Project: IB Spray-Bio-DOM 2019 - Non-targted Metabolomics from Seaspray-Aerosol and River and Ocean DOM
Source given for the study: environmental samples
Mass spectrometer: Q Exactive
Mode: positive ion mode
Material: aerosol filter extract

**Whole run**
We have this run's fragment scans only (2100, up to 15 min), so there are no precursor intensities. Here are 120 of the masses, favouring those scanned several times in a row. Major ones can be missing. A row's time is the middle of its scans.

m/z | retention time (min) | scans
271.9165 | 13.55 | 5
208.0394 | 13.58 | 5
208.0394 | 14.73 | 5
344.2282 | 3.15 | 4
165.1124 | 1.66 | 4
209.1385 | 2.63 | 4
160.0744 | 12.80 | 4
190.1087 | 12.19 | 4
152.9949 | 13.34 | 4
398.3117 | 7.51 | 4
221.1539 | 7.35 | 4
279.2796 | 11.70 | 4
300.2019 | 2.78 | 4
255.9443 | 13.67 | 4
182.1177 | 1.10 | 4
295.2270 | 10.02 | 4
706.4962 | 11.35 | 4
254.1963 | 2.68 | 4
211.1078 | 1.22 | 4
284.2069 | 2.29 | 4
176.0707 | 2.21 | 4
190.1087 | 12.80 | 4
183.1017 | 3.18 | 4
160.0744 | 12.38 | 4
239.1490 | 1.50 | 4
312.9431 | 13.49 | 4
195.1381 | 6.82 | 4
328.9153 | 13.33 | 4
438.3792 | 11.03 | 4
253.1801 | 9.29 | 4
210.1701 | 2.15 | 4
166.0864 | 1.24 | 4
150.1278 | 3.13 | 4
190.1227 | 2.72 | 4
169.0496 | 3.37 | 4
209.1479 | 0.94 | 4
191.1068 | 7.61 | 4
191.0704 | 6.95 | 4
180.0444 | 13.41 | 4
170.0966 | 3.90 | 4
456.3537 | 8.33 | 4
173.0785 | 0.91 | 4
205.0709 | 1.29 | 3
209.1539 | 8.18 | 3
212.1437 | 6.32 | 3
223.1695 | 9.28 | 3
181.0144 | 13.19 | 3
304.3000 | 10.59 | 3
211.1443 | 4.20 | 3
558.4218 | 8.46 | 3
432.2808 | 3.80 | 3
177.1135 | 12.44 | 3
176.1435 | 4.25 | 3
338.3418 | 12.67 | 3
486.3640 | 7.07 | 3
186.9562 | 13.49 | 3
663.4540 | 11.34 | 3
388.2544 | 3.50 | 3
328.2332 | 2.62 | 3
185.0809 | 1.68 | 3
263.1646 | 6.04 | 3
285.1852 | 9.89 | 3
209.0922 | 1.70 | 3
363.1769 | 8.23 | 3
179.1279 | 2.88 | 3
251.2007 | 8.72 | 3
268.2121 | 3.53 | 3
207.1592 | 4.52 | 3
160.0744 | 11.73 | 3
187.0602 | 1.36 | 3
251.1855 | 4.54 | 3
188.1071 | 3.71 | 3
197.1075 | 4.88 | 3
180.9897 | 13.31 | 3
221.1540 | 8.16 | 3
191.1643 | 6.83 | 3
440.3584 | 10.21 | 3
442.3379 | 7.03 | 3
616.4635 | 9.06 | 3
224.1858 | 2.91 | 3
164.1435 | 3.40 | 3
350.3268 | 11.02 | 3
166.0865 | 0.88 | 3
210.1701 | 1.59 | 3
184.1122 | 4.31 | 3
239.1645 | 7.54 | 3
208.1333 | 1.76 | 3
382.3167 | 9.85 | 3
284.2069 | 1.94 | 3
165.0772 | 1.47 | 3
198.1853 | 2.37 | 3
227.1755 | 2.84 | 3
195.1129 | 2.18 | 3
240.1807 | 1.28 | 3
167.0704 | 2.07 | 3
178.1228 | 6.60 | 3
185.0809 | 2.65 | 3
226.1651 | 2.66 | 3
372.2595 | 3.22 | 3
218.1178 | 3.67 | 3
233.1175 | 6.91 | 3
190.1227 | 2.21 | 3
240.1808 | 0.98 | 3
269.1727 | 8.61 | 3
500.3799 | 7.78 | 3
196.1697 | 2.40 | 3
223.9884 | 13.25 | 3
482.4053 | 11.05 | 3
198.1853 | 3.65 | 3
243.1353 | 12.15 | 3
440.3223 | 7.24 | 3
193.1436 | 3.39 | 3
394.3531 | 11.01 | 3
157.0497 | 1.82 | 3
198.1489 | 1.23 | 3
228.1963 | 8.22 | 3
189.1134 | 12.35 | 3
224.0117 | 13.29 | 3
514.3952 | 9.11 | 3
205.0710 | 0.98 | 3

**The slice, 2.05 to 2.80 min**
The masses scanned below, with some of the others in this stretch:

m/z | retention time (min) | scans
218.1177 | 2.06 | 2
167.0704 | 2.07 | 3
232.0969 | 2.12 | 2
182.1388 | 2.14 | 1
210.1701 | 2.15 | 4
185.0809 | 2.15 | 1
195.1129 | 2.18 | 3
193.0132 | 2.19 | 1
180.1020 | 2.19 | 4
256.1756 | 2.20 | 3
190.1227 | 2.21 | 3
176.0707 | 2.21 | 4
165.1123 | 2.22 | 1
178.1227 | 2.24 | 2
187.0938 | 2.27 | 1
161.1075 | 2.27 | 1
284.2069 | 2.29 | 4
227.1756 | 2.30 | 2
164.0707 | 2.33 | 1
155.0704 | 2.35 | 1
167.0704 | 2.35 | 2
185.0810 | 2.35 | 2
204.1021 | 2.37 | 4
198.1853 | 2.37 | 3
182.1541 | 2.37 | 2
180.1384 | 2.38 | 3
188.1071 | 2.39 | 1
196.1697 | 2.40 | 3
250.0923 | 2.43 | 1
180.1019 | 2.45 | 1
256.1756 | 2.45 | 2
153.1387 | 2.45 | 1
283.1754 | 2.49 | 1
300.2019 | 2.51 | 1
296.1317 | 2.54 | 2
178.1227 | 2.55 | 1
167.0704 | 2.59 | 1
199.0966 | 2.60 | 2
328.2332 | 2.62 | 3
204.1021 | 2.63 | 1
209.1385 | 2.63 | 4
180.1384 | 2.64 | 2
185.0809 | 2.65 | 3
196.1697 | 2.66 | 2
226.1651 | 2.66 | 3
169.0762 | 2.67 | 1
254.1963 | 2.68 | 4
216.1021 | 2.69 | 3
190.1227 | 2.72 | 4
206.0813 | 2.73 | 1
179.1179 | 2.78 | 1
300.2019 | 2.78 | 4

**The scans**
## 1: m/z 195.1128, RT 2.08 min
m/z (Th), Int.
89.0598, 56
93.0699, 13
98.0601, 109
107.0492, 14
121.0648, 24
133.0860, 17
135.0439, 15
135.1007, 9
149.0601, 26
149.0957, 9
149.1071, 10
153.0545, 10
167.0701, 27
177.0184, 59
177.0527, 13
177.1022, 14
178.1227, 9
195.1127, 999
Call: Ion formula C10H15N2O2+; adduct and structure open.
Peak assignments:
93.0699 C7H9+ loss of C3H6N2O2
98.0601 C5H8NO+ loss of C5H7NO
107.0492 C7H7O+ loss of C3H8N2O
121.0648 C8H9O+ loss of C2H6N2O
135.0439 C8H7O2+ loss of C2H8N2
149.0601 C9H9O2+ loss of CH6N2
149.1071 C9H13N2+ loss of CH2O2
177.1022 C10H13N2O+ loss of H2O
195.1127 precursor

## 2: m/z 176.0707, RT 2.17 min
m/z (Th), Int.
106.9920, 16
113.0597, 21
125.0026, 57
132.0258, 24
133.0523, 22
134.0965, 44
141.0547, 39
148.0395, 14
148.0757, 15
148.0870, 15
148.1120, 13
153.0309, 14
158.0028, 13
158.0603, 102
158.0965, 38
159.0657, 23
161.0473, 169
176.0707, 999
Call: Tentative composition C10H10NO2+.
Peak assignments:
133.0523 C8H7NO+•
148.0395 C8H6NO2+ loss of C2H4
148.0757 C9H10NO+ loss of CO
158.0603 C10H8NO+ loss of H2O
161.0473 C9H7NO2+•
176.0707 precursor

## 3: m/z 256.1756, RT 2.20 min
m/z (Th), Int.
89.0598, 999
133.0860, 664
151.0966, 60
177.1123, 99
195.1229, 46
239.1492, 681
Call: Best structure, with high confidence: pentaethylene glycol, OCCOCCOCCOCCOCCO (C10H22O6, [M+NH4]+). Class: Organooxygen compounds.
Ranked candidates for C10H22O6 [M+NH4]+:
pentaethylene glycol, OCCOCCOCCOCCOCCO (0.91)
something else (0.09)
Peak assignments:
89.0598 C4H9O2+ (piece *CCOCCO)
133.0860 C6H13O3+ (piece *CCOCCOCCO)
151.0966 C6H15O4+ (piece *OCCOCCOCCO)
177.1123 C8H17O4+ (piece *CCOCCOCCOCCO)
195.1229 C8H19O5+ (piece *OCCOCCOCCOCCO)
239.1492 C10H23O6+ loss of NH3

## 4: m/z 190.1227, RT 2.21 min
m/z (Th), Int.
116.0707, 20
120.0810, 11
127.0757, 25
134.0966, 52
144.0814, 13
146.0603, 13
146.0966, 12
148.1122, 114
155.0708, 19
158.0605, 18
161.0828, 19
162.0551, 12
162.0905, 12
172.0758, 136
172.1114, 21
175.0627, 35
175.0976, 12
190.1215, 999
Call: Tentative composition C12H16NO+.

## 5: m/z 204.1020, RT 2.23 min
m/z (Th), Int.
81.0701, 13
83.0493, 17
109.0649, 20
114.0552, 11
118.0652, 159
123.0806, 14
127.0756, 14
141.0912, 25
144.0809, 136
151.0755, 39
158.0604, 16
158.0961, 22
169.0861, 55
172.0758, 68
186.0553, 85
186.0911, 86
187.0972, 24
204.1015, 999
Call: Ion formula C12H14NO2+; adduct and structure open.
Peak assignments:
81.0701 C6H9+ loss of C6H5NO2
83.0493 C5H7O+ loss of C7H7NO
109.0649 C7H9O+ loss of C5H5NO
114.0552 C5H8NO2+ loss of C7H6
118.0652 C8H8N+ loss of C4H6O2
123.0806 C8H11O+ loss of C4H3NO
127.0756 C7H11O2+ loss of C5H3N
144.0809 C10H10N+ loss of C2H4O2
151.0755 C9H11O2+ loss of C3H3N
158.0604 C10H8NO+ loss of C2H6O
158.0961 C11H12N+ loss of CH2O2
172.0758 C11H10NO+ loss of CH4O
186.0911 C12H12NO+ loss of H2O
204.1015 precursor

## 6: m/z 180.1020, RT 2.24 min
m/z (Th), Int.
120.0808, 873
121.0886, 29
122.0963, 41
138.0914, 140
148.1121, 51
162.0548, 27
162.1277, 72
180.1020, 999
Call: Ion formula C10H14NO2+; adduct and structure open.
Peak assignments:
120.0808 C8H10N+ loss of C2H4O2
122.0963 C8H12N+ loss of C2H2O2
138.0914 C8H12NO+ loss of C2H2O
180.1020 precursor

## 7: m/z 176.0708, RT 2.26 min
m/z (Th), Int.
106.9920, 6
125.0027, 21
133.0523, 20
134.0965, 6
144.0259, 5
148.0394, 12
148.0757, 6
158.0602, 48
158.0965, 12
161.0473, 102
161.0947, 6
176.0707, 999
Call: Ion formula C10H10NO2+; adduct and structure open.
Peak assignments:
133.0523 C8H7NO+•
148.0394 C8H6NO2+ loss of C2H4
148.0757 C9H10NO+ loss of CO
158.0602 C10H8NO+ loss of H2O
161.0473 C9H7NO2+•
176.0707 precursor

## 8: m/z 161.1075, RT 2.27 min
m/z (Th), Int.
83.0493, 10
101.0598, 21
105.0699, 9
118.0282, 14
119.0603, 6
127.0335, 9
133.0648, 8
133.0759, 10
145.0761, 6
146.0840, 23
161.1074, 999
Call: Ion C10H13N2+, likely [M+H]+ of C10H12N2; structure open.

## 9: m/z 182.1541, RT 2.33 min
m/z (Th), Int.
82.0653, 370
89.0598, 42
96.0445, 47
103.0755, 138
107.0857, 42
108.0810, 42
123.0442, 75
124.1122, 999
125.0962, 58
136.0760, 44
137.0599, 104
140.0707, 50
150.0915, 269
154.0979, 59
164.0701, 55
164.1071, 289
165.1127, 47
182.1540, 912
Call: Ion formula C11H20NO+; adduct and structure open.
Peak assignments:
82.0653 C5H8N+ loss of C6H12O
96.0445 C5H6NO+ loss of C6H14
107.0857 C8H11+ loss of C3H9NO
108.0810 C7H10N+ loss of C4H10O
124.1122 C8H14N+ loss of C3H6O
125.0962 C8H13O+ loss of C3H7N
182.1540 precursor

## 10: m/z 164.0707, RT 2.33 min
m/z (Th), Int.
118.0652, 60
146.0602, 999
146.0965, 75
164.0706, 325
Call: Ion formula C9H10NO2+; adduct and structure open.
Peak assignments:
118.0652 C8H8N+ loss of CH2O2
146.0602 C9H8NO+ loss of H2O
164.0706 precursor

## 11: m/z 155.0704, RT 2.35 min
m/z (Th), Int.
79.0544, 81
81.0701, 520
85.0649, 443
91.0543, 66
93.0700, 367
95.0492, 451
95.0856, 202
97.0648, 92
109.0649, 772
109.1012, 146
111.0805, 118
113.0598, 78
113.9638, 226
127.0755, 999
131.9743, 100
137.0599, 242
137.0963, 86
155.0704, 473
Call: Ion formula C8H11O3+; adduct and structure open.
Peak assignments:
79.0544 C6H7+ loss of C2H4O3
81.0701 C6H9+ loss of C2H2O3
85.0649 C5H9O+ loss of C3H2O2
91.0543 C7H7+ loss of CH2O2 + H2O
93.0700 C7H9+ loss of CH2O3
95.0492 C6H7O+ loss of C2H4O2
97.0648 C6H9O+ loss of C2H2O2
109.0649 C7H9O+ loss of CH2O2
111.0805 C7H11O+ loss of CO2
113.0598 C6H9O2+ loss of C2H2O
127.0755 C7H11O2+ loss of CO
137.0599 C8H9O2+ loss of H2O
155.0704 precursor

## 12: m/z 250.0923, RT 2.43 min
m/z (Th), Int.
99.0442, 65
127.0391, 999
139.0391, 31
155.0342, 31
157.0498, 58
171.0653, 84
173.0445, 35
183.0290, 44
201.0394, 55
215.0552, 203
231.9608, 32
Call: Ion formula C9H16NO7+; adduct and structure open.
Peak assignments:
99.0442 C5H7O2+ loss of C4H9NO5
127.0391 C6H7O3+ loss of C3H9NO4
157.0498 C7H9O4+ loss of C2H7NO3
171.0653 C8H11O4+ loss of CH5NO3
183.0290 C8H7O5+
201.0394 C8H9O6+
215.0552 C9H11O6+ loss of H2O + NH3

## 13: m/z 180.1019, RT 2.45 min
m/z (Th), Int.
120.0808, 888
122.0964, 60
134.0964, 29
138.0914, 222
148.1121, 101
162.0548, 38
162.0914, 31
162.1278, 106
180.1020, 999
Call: Ion formula C10H14NO2+; adduct and structure open.
Peak assignments:
120.0808 C8H10N+ loss of C2H4O2
122.0964 C8H12N+ loss of C2H2O2
138.0914 C8H12NO+ loss of C2H2O
180.1020 precursor

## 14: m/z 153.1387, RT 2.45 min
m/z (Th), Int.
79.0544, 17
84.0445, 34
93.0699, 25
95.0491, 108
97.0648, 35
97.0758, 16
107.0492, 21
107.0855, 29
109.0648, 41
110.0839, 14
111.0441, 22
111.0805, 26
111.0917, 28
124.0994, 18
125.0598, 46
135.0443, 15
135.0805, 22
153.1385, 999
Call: Tentative composition C9H17N2+.

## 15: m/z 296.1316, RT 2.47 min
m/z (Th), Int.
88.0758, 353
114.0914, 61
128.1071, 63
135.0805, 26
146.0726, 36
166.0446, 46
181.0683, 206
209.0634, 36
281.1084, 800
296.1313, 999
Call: Ion C15H22NO3S+, likely [M+H]+ of C15H21NO3S; structure open.
Ranked candidates for C15H21NO3S [M+H]+:
CS(=O)c1ccc(C(=O)C(C)(C)N2CCOCC2)cc1 (in silico) (0.22)
something else (0.78)
Peak assignments:
88.0758 C4H10NO+
114.0914 C6H12NO+ loss of C9H10O2S
128.1071 C7H14NO+ loss of C8H8O2S
181.0683 C10H13OS+ loss of C5H9NO2
209.0634 C11H13O2S+ loss of C4H9NO
281.1084 C14H19NO3S+•
296.1313 precursor

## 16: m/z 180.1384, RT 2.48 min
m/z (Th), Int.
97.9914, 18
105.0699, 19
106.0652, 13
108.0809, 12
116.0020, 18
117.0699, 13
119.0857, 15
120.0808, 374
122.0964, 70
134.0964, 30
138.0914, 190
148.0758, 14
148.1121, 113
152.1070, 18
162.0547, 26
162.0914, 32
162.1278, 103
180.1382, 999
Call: Ion formula C11H18NO+; adduct and structure open. Possibly formed in the source.
Peak assignments:
105.0699 C8H9+ loss of C3H9NO
119.0857 C9H11+ loss of C2H7NO
120.0808 C8H10N+ loss of C3H8O
122.0964 C8H12N+ loss of C3H6O
134.0964 C9H12N+ loss of C2H6O
138.0914 C8H12NO+ loss of C3H6
148.1121 C10H14N+ loss of CH4O
152.1070 C9H14NO+ loss of C2H4
162.1278 C11H16N+ loss of H2O
180.1382 precursor

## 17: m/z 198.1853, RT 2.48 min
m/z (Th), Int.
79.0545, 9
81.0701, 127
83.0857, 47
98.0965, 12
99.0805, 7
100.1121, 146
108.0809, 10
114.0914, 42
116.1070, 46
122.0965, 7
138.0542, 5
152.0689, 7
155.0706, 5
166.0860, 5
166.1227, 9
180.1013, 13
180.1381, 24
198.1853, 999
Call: Ion C12H24NO+, likely [M+H]+ of C12H23NO; structure open.
Peak assignments:
79.0545 C6H7+
81.0701 C6H9+ loss of C6H15NO
83.0857 C6H11+ loss of C6H13NO
98.0965 C6H12N+ loss of C6H12O
99.0805 C6H11O+ loss of C6H13N
100.1121 C6H14N+ loss of C6H10O
108.0809 C7H10N+
114.0914 C6H12NO+ loss of C6H12
116.1070 C6H14NO+ loss of C6H10
198.1853 precursor

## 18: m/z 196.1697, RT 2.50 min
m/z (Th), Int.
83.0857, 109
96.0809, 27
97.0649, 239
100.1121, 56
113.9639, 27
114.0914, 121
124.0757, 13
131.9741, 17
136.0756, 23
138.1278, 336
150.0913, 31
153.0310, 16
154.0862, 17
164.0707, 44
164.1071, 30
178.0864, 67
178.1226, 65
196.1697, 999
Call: Ion formula C12H22NO+; adduct and structure open.
Peak assignments:
83.0857 C6H11+ loss of C6H11NO
96.0809 C6H10N+ loss of C6H12O
97.0649 C6H9O+ loss of C6H13N
100.1121 C6H14N+ loss of C6H8O
114.0914 C6H12NO+ loss of C6H10
138.1278 C9H16N+ loss of C3H6O
196.1697 precursor

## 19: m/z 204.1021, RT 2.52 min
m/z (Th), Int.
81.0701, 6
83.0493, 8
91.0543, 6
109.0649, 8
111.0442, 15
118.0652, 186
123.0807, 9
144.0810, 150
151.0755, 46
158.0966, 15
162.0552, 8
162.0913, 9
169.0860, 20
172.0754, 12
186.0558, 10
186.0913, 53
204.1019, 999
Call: Ion formula C12H14NO2+; adduct and structure open.
Peak assignments:
83.0493 C5H7O+ loss of C7H7NO
109.0649 C7H9O+ loss of C5H5NO
111.0442 C6H7O2+ loss of C6H7N
118.0652 C8H8N+ loss of C4H6O2
123.0807 C8H11O+ loss of C4H3NO
144.0810 C10H10N+ loss of C2H4O2
151.0755 C9H11O2+ loss of C3H3N
158.0966 C11H12N+ loss of CH2O2
162.0552 C9H8NO2+ loss of C3H6
162.0913 C10H12NO+ loss of C2H2O
172.0754 C11H10NO+ loss of CH4O
186.0913 C12H12NO+ loss of H2O
204.1019 precursor

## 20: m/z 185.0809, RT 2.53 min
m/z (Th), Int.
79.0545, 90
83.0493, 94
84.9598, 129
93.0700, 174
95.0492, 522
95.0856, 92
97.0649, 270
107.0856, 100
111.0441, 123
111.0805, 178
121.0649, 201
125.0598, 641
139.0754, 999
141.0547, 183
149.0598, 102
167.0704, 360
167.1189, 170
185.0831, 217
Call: Ion C9H13O4+, likely [M+H]+ of C9H12O4; structure open.
Peak assignments:
79.0545 C6H7+ loss of C3H6O4
83.0493 C5H7O+ loss of C4H6O3
93.0700 C7H9+ loss of C2H4O4
95.0492 C6H7O+ loss of C3H6O3
95.0856 C7H11+ loss of C2H2O4
97.0649 C6H9O+ loss of C3H4O3
107.0856 C8H11+ loss of CH2O4
111.0441 C6H7O2+ loss of C3H6O2
111.0805 C7H11O+ loss of C2H2O3
121.0649 C8H9O+ loss of CH2O2 + H2O
125.0598 C7H9O2+ loss of C2H4O2
139.0754 C8H11O2+ loss of CH2O2
141.0547 C7H9O3+ loss of C2H4O
149.0598 C9H9O2+ loss of 2 H2O
167.0704 C9H11O3+ loss of H2O
185.0831 precursor

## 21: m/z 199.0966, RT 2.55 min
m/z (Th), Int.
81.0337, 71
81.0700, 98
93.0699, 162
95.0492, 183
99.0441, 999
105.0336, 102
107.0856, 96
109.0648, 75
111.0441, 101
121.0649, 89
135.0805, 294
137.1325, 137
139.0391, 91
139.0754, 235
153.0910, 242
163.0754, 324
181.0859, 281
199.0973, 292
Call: Ion C10H15O4+, likely [M+H]+ of C10H14O4; structure open.
Ranked candidates for C10H14O4 [M+H]+:
1-(2-methyl-5-oxooxolan-2-yl)pentane-1,4-dione, CC(=O)CCC(=O)C1(C)CCC(=O)O1 (0.20)
something else (0.80)
Peak assignments:
81.0337 C5H5O+ loss of C5H10O3
81.0700 C6H9+ loss of C4H6O4
93.0699 C7H9+ loss of C3H6O4
95.0492 C6H7O+ loss of C4H8O3
99.0441 C5H7O2+ loss of C5H8O2
105.0336 C7H5O+
107.0856 C8H11+ loss of C2H4O4
109.0648 C7H9O+ loss of C3H6O3
111.0441 C6H7O2+ loss of C4H8O2
121.0649 C8H9O+ loss of C2H6O3
135.0805 C9H11O+ loss of CH2O2 + H2O
139.0391 C7H7O3+ loss of C3H8O
139.0754 C8H11O2+ loss of C2H4O2
153.0910 C9H13O2+ loss of CH2O2
163.0754 C10H11O2+ loss of 2 H2O
181.0859 C10H13O3+ loss of H2O
199.0973 precursor

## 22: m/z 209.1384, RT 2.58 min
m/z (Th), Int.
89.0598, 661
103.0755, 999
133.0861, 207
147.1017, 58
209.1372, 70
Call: Ion formula C9H21O5+; adduct and structure open. Class: Organooxygen compounds.
Peak assignments:
89.0598 C4H9O2+ loss of C5H12O3
103.0755 C5H11O2+ loss of C4H10O3
133.0861 C6H13O3+ loss of C3H8O2
147.1017 C7H15O3+ loss of C2H6O2
209.1372 precursor

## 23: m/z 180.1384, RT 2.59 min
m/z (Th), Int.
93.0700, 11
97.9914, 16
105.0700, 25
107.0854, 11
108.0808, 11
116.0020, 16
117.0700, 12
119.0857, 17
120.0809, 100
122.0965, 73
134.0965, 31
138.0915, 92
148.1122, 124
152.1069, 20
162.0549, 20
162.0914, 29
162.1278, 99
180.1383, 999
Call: Ion formula C11H18NO+; adduct and structure open.
Peak assignments:
93.0700 C7H9+ loss of C4H9NO
105.0700 C8H9+ loss of C3H9NO
107.0854 C8H11+ loss of C3H7NO
108.0808 C7H10N+ loss of C4H8O
117.0700 C9H9+
119.0857 C9H11+ loss of C2H7NO
120.0809 C8H10N+ loss of C3H8O
122.0965 C8H12N+ loss of C3H6O
134.0965 C9H12N+ loss of C2H6O
138.0915 C8H12NO+ loss of C3H6
148.1122 C10H14N+ loss of CH4O
152.1069 C9H14NO+ loss of C2H4
162.1278 C11H16N+ loss of H2O
180.1383 precursor

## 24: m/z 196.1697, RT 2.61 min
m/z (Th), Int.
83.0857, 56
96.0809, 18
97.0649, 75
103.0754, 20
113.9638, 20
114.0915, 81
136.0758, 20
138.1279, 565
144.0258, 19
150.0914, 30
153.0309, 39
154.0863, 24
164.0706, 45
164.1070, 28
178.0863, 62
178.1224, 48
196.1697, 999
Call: Ion formula C12H22NO+; adduct and structure open.
Peak assignments:
83.0857 C6H11+ loss of C6H11NO
97.0649 C6H9O+ loss of C6H13N
114.0915 C6H12NO+ loss of C6H10
138.1279 C9H16N+ loss of C3H6O
196.1697 precursor

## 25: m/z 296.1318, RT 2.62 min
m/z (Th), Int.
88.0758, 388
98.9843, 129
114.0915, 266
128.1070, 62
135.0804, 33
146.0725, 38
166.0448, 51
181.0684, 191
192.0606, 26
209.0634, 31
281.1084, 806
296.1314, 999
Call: Ion C15H22NO3S+, likely [M+H]+ of C15H21NO3S; structure open. Class: Benzene and substituted derivatives.
Ranked candidates for C15H21NO3S [M+H]+:
CS(=O)c1ccc(C(=O)C(C)(C)N2CCOCC2)cc1 (in silico) (0.22)
something else (0.78)
Peak assignments:
88.0758 C4H10NO+
114.0915 C6H12NO+ loss of C9H10O2S
128.1070 C7H14NO+ loss of C8H8O2S
135.0804 C9H11O+ loss of C6H11NO2S
181.0684 C10H13OS+ loss of C5H9NO2
281.1084 C14H19NO3S+•
296.1314 precursor

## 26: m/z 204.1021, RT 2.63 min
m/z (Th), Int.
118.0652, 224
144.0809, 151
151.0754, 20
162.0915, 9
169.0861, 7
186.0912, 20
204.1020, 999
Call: Ion formula C12H14NO2+; adduct and structure open.
Peak assignments:
118.0652 C8H8N+ loss of C4H6O2
144.0809 C10H10N+ loss of C2H4O2
151.0754 C9H11O2+ loss of C3H3N
186.0912 C12H12NO+ loss of H2O
204.1020 precursor

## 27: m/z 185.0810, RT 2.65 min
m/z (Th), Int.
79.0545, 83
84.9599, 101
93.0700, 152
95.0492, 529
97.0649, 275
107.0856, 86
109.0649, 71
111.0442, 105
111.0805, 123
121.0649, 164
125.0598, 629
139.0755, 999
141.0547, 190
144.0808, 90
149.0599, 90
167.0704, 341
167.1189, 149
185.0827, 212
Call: Ion formula C9H13O4+; adduct and structure open.
Peak assignments:
79.0545 C6H7+ loss of C3H6O4
93.0700 C7H9+ loss of C2H4O4
95.0492 C6H7O+ loss of C3H6O3
97.0649 C6H9O+ loss of C3H4O3
107.0856 C8H11+ loss of CH2O4
109.0649 C7H9O+ loss of C2H4O3
111.0442 C6H7O2+ loss of C3H6O2
111.0805 C7H11O+ loss of C2H2O3
121.0649 C8H9O+ loss of CH2O2 + H2O
125.0598 C7H9O2+ loss of C2H4O2
139.0755 C8H11O2+ loss of CH2O2
141.0547 C7H9O3+ loss of C2H4O
149.0599 C9H9O2+ loss of 2 H2O
167.0704 C9H11O3+ loss of H2O
185.0827 precursor

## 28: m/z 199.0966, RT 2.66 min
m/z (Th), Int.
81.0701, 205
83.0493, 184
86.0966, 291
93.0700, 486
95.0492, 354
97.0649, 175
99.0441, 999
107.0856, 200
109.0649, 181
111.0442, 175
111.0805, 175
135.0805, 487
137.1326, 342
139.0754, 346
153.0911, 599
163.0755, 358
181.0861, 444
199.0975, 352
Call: Formula only (level 4): C10H14O4, [M+H]+.
Peak assignments:
81.0701 C6H9+ loss of C4H6O4
83.0493 C5H7O+ loss of C5H8O3
93.0700 C7H9+ loss of C3H6O4
95.0492 C6H7O+ loss of C4H8O3
97.0649 C6H9O+ loss of C4H6O3
99.0441 C5H7O2+ loss of C5H8O2
107.0856 C8H11+ loss of C2H4O4
109.0649 C7H9O+ loss of C3H6O3
111.0442 C6H7O2+ loss of C4H8O2
111.0805 C7H11O+ loss of C3H4O3
135.0805 C9H11O+ loss of CH2O2 + H2O
139.0754 C8H11O2+ loss of C2H4O2
153.0911 C9H13O2+ loss of CH2O2
163.0755 C10H11O2+ loss of 2 H2O
181.0861 C10H13O3+ loss of H2O
199.0975 precursor

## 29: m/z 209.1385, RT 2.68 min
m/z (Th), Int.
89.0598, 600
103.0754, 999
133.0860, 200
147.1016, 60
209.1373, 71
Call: Ion formula C9H21O5+; adduct and structure open. Class: Organooxygen compounds.
Peak assignments:
89.0598 C4H9O2+ loss of C5H12O3
103.0754 C5H11O2+ loss of C4H10O3
133.0860 C6H13O3+ loss of C3H8O2
147.1016 C7H15O3+ loss of C2H6O2
209.1373 precursor

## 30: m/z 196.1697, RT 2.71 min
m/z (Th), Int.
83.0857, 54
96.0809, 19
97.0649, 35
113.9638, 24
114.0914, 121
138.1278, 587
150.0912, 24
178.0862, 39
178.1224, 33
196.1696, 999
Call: Ion formula C12H22NO+; adduct and structure open.
Peak assignments:
83.0857 C6H11+ loss of C6H11NO
97.0649 C6H9O+ loss of C6H13N
114.0914 C6H12NO+ loss of C6H10
138.1278 C9H16N+ loss of C3H6O
196.1696 precursor

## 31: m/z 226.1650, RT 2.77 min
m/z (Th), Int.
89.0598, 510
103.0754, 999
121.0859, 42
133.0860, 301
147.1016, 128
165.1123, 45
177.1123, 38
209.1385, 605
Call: [M+NH4]+ of C9H20O5, probably COCCOCCOCCOCCO. Class: Organooxygen compounds.
Ranked candidates for C9H20O5 [M+NH4]+:
COCCOCCOCCOCCO (0.81)
something else (0.19)
Peak assignments:
89.0598 C4H9O2+
103.0754 C5H11O2+ (piece *CCOCCOC)
133.0860 C6H13O3+
147.1016 C7H15O3+ (piece *CCOCCOCCOC)
165.1123 C7H17O4+ loss of C2H7NO
209.1385 C9H21O5+ loss of NH3

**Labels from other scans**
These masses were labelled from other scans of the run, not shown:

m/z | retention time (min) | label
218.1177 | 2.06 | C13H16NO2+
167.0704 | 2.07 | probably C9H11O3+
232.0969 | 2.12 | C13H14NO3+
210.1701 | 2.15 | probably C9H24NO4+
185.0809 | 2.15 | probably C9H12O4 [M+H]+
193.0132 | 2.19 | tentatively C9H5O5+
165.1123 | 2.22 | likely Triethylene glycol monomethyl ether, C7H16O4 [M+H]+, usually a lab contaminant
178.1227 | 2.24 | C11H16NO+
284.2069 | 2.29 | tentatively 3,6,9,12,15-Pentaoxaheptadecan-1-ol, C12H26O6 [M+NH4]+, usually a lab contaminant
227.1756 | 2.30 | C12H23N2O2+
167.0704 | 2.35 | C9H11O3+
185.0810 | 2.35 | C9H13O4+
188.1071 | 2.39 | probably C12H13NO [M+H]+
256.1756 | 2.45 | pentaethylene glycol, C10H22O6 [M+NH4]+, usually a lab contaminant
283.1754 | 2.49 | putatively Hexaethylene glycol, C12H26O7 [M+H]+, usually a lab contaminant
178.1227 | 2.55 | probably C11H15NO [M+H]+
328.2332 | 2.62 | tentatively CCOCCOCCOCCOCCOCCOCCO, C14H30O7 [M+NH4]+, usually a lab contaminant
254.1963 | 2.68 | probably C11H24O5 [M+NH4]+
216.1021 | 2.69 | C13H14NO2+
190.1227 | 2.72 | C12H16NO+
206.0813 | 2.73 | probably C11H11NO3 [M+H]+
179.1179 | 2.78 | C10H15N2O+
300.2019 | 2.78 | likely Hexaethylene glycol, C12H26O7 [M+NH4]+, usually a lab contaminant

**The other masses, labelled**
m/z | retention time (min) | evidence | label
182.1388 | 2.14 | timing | probably [M+NH4]+ of the molecule that gives 165.1123 (likely Triethylene glycol monomethyl ether), usually a lab contaminant
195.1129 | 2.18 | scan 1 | C10H15N2O2+
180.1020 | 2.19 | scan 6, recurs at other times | C10H14NO2+ (perhaps background, or a peak's tail)
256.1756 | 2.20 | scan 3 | pentaethylene glycol, C10H22O6 [M+NH4]+, usually a lab contaminant
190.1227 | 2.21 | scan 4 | tentatively C12H16NO+
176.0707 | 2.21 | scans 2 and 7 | tentatively C10H10NO2+
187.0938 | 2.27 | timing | probably [M+Na]+ of the molecule that gives 165.1123 (likely Triethylene glycol monomethyl ether), usually a lab contaminant
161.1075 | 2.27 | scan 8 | probably C10H12N2 [M+H]+
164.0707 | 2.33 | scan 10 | C9H10NO2+
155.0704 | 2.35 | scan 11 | C8H11O3+
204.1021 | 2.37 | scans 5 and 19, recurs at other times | C12H14NO2+ (perhaps background, or a peak's tail)
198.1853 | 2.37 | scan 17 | probably C12H23NO [M+H]+
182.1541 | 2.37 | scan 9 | C11H20NO+
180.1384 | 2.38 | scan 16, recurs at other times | C11H18NO+ (perhaps background, or a peak's tail)
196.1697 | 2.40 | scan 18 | C12H22NO+
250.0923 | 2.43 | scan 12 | C9H16NO7+
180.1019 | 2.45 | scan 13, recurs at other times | C10H14NO2+ (perhaps background, or a peak's tail)
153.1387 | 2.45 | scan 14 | tentatively C9H17N2+
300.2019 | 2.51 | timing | probably [M+NH4]+ of the molecule that gives 283.1754 (putatively Hexaethylene glycol), usually a lab contaminant
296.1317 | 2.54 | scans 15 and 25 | probably C15H21NO3S [M+H]+
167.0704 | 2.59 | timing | probably [M+H-H2O]+ of the molecule that gives 185.0809 (C9H12O4)
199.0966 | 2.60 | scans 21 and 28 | probably C10H14O4 [M+H]+
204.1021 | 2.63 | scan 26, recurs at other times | C12H14NO2+ (perhaps background, or a peak's tail)
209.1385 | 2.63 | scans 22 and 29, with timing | probably [M+H]+ of the molecule that gives 226.1651 (likely COCCOCCOCCOCCO), usually a lab contaminant
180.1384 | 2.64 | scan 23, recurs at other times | C11H18NO+ (perhaps background, or a peak's tail)
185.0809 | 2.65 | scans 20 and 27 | probably C9H12O4 [M+H]+
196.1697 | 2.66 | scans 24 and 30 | C12H22NO+
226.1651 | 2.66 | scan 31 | likely COCCOCCOCCOCCO, C9H20O5 [M+NH4]+, usually a lab contaminant
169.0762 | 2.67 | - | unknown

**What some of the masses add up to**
- At 2.22 min, 3 masses probably come from one molecule, likely Triethylene glycol monomethyl ether (C7H16O4), usually a lab contaminant: 165.1123 [M+H]+, 187.0938 [M+Na]+ and 182.1388 [M+NH4]+.
- At 2.49 min, 2 masses probably come from one molecule, putatively Hexaethylene glycol (C12H26O7), usually a lab contaminant: 283.1754 [M+H]+ and 300.2019 [M+NH4]+.
- At 2.65 min, 2 masses probably come from one molecule, C9H12O4: 185.0809 [M+H]+ and 167.0704 [M+H-H2O]+.
- At 2.66 min, 2 masses probably come from one molecule, likely COCCOCCOCCOCCO (C9H20O5), usually a lab contaminant: 226.1651 [M+NH4]+ and 209.1385 [M+H]+.